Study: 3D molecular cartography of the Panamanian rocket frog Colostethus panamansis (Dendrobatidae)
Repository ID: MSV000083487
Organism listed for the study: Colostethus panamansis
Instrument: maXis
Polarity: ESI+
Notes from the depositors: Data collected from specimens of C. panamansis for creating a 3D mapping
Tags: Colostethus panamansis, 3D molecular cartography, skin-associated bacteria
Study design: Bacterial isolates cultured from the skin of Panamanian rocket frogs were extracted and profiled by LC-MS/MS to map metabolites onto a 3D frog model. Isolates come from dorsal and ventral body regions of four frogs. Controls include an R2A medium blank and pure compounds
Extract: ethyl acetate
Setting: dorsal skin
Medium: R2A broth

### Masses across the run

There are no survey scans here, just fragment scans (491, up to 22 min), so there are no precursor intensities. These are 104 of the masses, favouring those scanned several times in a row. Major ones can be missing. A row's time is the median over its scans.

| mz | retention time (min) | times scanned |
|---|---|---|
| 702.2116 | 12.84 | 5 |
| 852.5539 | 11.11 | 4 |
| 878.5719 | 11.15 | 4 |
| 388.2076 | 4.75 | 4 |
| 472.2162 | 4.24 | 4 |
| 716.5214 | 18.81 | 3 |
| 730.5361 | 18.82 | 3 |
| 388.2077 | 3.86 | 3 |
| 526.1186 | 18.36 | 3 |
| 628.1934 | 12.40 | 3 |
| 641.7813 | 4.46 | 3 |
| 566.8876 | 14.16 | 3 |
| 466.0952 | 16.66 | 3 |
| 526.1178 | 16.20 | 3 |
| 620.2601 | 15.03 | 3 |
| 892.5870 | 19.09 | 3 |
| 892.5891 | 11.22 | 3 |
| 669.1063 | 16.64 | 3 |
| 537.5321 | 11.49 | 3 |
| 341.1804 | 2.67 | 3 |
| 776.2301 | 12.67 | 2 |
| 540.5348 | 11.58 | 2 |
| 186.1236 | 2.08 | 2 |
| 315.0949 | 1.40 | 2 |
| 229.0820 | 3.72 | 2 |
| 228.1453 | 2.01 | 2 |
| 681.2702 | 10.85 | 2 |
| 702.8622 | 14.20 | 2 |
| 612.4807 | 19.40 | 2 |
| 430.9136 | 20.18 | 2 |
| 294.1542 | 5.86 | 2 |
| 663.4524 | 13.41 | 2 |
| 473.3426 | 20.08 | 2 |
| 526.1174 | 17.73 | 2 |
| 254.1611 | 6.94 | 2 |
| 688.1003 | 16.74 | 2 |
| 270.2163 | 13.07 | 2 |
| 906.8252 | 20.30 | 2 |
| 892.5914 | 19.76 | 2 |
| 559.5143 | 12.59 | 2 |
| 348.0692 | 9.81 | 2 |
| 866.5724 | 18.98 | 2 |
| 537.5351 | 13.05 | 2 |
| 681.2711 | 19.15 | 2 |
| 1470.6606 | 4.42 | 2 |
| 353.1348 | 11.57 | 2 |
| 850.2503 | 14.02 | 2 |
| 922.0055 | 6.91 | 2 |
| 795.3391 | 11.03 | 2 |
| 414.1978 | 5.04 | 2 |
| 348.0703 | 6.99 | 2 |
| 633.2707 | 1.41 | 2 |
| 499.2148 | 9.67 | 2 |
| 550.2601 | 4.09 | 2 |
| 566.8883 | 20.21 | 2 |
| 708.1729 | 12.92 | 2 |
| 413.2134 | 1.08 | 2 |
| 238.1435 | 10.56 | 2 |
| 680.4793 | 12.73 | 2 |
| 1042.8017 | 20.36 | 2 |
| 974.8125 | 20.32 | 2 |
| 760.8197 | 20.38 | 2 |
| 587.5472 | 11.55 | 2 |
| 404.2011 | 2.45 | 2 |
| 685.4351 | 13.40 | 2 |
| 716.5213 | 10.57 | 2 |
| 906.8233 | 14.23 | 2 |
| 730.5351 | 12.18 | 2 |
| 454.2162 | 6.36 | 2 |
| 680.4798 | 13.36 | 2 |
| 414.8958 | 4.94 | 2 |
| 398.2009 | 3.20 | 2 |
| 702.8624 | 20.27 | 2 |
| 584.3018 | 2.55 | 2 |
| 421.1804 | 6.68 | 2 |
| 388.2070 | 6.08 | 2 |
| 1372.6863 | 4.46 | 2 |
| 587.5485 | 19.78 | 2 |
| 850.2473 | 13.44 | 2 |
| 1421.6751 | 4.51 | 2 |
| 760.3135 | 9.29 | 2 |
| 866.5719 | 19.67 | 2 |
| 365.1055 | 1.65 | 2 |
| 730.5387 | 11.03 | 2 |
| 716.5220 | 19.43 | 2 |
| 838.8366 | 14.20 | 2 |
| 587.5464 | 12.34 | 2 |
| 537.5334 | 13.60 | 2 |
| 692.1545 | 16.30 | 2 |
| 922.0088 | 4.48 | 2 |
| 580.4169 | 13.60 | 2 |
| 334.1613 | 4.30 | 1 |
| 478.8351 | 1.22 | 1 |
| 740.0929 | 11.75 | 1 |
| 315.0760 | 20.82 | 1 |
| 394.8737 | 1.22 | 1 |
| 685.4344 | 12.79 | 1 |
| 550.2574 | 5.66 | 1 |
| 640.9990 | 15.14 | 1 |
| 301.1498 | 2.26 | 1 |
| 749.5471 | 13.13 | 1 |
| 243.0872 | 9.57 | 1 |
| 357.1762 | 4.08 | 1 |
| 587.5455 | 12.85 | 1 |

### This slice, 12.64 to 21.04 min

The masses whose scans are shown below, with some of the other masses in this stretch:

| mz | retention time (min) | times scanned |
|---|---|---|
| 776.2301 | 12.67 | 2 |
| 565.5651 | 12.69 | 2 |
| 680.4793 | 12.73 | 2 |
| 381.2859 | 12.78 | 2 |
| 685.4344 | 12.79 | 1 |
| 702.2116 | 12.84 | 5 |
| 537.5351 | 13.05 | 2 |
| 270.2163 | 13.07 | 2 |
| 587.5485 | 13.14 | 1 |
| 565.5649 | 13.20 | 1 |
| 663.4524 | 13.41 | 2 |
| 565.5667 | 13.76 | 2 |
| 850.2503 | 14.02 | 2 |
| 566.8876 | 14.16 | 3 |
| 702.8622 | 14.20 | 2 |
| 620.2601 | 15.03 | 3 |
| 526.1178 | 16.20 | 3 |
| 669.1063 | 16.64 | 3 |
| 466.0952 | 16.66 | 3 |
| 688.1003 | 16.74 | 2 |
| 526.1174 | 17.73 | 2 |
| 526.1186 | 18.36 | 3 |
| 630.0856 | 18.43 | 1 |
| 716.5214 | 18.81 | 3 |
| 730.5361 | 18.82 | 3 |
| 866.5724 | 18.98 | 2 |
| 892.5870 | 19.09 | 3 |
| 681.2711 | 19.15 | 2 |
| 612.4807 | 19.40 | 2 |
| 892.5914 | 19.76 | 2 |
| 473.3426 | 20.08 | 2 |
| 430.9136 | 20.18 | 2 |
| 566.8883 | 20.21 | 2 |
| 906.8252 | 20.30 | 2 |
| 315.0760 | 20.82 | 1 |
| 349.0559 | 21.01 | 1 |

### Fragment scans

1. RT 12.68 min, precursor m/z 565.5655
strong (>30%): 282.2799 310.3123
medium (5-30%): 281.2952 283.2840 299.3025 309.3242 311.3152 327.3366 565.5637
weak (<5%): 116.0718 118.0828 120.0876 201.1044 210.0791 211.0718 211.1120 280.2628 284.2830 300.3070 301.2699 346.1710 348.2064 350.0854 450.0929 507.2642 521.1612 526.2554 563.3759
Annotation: Ion C36H73N2O2+, likely [M+H]+ of C36H72N2O2; structure open. Class: Fatty Acyls.
Structure candidates for C36H72N2O2 [M+H]+, most likely first: N-[2-(hexadecanoylamino)ethyl]octadecanamide, CCCCCCCCCCCCCCCCCC(=O)NCCNC(=O)CCCCCCCCCCCCCCC: 0.56; not listed: 0.44
Assigned peaks: 281.2952: C18H37N2+; 282.2799: C18H36NO+; 299.3025: C18H39N2O+; 309.3242: C20H41N2+; 310.3123: C20H40NO+; 327.3366: C20H43N2O+; 565.5637: C36H73N2O2+ (precursor)

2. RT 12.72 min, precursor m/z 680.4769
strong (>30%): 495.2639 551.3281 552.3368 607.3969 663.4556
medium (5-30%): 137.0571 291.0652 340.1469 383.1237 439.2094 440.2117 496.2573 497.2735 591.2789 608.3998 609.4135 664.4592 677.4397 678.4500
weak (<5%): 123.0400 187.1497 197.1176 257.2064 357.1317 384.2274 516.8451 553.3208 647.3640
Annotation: [M+NH4]+ of C42H63O4P, probably Tris(2,4-di-tert-butylphenyl)phosphate, CC(C)(C)c1ccc(OP(=O)(Oc2ccc(C(C)(C)C)cc2C(C)(C)C)Oc2ccc(C(C)(C)C)cc2C(C)(C)C)c(C(C)(C)C)c1. Class: Organic phosphoric acids and derivatives.
Structure candidates for C42H63O4P [M+NH4]+, most likely first: Tris(2,4-di-tert-butylphenyl)phosphate, CC(C)(C)c1ccc(OP(=O)(Oc2ccc(C(C)(C)C)cc2C(C)(C)C)Oc2ccc(C(C)(C)C)cc2C(C)(C)C)c(C(C)(C)C)c1: 0.71; not listed: 0.29
Assigned peaks: 187.1497: C14H19+; 384.2274: C20H35NO4P+; 495.2639: C30H40O4P+; 496.2573: C29H39NO4P+; 551.3281: C34H48O4P+; 607.3969: C38H56O4P+ (loss of C4H11N); 609.4135: C38H58O4P+ (loss of C4H9N); 663.4556: C42H64O4P+ (loss of NH3)

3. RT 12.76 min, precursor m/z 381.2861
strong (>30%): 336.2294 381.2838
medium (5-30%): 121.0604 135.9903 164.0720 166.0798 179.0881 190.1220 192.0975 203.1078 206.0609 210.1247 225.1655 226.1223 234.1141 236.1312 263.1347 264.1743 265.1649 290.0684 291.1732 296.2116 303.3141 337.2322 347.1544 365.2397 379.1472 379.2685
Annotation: Best ion formula, uncertain: C20H37N4O3+. A better scan would help confirm this.

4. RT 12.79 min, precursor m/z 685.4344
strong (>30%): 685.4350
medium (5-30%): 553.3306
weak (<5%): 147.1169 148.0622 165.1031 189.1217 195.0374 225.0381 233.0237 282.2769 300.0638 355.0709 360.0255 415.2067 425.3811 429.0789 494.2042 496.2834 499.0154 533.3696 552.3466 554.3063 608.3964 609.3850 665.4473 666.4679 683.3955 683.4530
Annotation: Elutes with scan 2, and together they fit one molecule, C42H63O4P, as [M+NH4]+ there and [M+Na]+ here. So this ion is probably C42H63NaO4P+.

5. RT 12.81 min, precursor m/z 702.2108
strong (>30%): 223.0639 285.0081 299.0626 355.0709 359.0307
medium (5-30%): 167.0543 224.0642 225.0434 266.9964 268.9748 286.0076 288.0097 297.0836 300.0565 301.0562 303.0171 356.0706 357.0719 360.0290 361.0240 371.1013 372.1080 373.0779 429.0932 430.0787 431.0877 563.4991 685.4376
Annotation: Likely siloxane background ion.

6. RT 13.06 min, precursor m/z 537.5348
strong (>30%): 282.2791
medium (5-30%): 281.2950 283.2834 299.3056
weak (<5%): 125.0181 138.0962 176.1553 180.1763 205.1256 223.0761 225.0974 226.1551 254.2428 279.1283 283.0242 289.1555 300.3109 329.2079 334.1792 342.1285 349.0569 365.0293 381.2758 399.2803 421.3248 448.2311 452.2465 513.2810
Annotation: [M+H]+ of C34H68N2O2; a weak lead is N-[2-(hexadecanoylamino)ethyl]hexadecanamide, CCCCCCCCCCCCCCCC(=O)NCCNC(=O)CCCCCCCCCCCCCCC or something close to it. Class: Fatty Acyls.
Assigned peaks: 281.2950: C18H37N2+; 282.2791: C18H36NO+; 299.3056: C18H39N2O+

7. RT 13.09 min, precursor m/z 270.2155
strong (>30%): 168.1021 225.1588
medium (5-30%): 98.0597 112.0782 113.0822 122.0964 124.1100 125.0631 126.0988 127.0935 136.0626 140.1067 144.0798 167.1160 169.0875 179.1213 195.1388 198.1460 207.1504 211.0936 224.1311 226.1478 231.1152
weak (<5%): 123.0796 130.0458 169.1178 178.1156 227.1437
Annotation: Best ion formula, uncertain: C14H28N3O2+.
Assigned peaks: 98.0597: C5H8NO+; 122.0964: C8H12N+; 123.0796: C8H11O+; 140.1067: C8H14NO+; 144.0798: C10H10N+; 167.1160: C9H15N2O+; 168.1021: C9H14NO2+; 195.1388: C12H19O2+ (loss of C2H9N3); 207.1504: C12H19N2O+; 225.1588: C12H21N2O2+ (loss of C2H7N)

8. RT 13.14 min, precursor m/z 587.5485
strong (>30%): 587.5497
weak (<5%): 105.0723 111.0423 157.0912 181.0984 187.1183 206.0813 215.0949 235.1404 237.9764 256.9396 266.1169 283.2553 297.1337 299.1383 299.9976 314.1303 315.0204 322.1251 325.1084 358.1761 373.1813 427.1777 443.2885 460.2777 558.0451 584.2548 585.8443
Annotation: Ion formula C36H72N2NaO2+; adduct and structure open. This ion alone may not settle the call.

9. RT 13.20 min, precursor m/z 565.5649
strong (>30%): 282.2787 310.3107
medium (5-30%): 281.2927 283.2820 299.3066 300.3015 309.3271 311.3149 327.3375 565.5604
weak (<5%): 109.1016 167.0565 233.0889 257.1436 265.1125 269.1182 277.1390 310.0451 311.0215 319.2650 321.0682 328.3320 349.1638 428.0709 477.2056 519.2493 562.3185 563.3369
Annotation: Ion C36H73N2O2+, likely [M+H]+ of C36H72N2O2; structure open. Class: Fatty Acyls.
Structure candidates for C36H72N2O2 [M+H]+, most likely first: N-[2-(hexadecanoylamino)ethyl]octadecanamide, CCCCCCCCCCCCCCCCCC(=O)NCCNC(=O)CCCCCCCCCCCCCCC: 0.56; not listed: 0.44
Assigned peaks: 281.2927: C18H37N2+; 282.2787: C18H36NO+; 299.3066: C18H39N2O+; 309.3271: C20H41N2+; 310.3107: C20H40NO+; 327.3375: C20H43N2O+; 565.5604: C36H73N2O2+ (precursor)

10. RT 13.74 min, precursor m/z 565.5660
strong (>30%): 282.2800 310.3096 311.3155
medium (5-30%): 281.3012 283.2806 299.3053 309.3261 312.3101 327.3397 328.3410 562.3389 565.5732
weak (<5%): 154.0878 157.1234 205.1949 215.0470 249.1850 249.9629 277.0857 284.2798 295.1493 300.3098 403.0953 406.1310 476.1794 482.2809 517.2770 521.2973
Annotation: Ion C36H73N2O2+, likely [M+H]+ of C36H72N2O2; structure open.
Structure candidates for C36H72N2O2 [M+H]+, most likely first: N-[2-(hexadecanoylamino)ethyl]octadecanamide, CCCCCCCCCCCCCCCCCC(=O)NCCNC(=O)CCCCCCCCCCCCCCC: 0.55; not listed: 0.45
Assigned peaks: 282.2800: C18H36NO+; 299.3053: C18H39N2O+; 309.3261: C20H41N2+; 310.3096: C20H40NO+; 327.3397: C20H43N2O+; 565.5732: C36H73N2O2+ (precursor)

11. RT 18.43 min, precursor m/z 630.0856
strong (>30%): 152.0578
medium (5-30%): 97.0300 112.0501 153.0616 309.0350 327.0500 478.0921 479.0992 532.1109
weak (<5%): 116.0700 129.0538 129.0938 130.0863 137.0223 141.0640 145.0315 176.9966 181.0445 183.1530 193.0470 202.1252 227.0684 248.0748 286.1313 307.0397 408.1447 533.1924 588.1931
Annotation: Best ion formula, uncertain: C18H26N5O16P2+.
Assigned peaks: 97.0300: C5H5O2+; 112.0501: C4H6N3O+; 116.0700: C5H10NO2+; 532.1109: C18H23N5O12P+ (loss of H3PO4)

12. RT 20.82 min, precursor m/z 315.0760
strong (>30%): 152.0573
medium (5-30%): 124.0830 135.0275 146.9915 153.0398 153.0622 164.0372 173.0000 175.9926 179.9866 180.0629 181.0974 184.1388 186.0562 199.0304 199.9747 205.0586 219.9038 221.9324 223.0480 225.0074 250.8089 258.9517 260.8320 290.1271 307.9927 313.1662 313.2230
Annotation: Ranked ion formulas (unconfirmed): C11H15N4O5S+ 0.09.

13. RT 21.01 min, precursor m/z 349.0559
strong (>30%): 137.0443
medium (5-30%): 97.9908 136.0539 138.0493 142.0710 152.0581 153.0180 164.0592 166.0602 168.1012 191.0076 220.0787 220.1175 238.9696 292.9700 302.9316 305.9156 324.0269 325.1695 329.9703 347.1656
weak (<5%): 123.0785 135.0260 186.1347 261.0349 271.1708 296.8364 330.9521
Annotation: Ranked ion formulas (unconfirmed): C10H14N4O8P+ 0.15.

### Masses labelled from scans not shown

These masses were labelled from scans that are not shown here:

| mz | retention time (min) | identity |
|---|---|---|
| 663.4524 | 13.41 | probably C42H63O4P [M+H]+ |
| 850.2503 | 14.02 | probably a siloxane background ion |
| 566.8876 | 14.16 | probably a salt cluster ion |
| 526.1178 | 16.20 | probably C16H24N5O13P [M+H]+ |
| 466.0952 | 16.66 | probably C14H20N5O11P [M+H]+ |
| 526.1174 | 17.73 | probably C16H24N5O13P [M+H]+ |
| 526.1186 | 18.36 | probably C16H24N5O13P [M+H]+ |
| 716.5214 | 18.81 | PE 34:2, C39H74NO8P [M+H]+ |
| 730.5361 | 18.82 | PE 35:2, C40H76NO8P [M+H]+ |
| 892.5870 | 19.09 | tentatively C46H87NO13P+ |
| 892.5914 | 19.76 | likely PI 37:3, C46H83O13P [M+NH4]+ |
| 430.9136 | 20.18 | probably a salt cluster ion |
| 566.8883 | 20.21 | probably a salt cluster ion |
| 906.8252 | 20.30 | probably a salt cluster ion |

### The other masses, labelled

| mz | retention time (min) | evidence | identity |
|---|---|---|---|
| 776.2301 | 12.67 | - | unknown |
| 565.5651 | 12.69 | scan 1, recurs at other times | probably C36H72N2O2 [M+H]+ (perhaps background, or a peak's tail) |
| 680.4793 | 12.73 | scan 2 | likely Tris(2,4-di-tert-butylphenyl)phosphate, C42H63O4P [M+NH4]+, usually a lab contaminant |
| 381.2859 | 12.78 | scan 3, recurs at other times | tentatively C20H37N4O3+ (perhaps background, or a peak's tail) |
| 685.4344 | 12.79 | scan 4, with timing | probably [M+Na]+ of the molecule that gives 680.4793 (likely Tris(2,4-di-tert-butylphenyl)phosphate), usually a lab contaminant |
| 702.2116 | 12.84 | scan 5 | probably a siloxane background ion |
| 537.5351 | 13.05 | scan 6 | tentatively N-[2-(hexadecanoylamino)ethyl]hexadecanamide or an isomer, C34H68N2O2 [M+H]+, usually a lab contaminant |
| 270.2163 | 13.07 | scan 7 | tentatively C14H28N3O2+ |
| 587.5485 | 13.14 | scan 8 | probably C36H72N2NaO2+ |
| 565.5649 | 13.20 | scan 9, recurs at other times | probably C36H72N2O2 [M+H]+ (perhaps background, or a peak's tail) |
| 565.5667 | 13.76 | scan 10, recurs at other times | probably C36H72N2O2 [M+H]+ (perhaps background, or a peak's tail) |
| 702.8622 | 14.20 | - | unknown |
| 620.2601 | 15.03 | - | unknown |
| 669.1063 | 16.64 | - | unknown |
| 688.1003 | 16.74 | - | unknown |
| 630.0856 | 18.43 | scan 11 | tentatively C18H26N5O16P2+ |
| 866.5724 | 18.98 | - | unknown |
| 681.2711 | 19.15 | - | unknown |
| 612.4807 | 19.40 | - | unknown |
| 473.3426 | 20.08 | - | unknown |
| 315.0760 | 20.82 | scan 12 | unknown |
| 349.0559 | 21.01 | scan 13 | unknown |

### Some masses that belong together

- At 12.73 min, 2 masses probably come from one molecule, likely Tris(2,4-di-tert-butylphenyl)phosphate (C42H63O4P), usually a lab contaminant: 680.4793 [M+NH4]+ and 685.4344 [M+Na]+.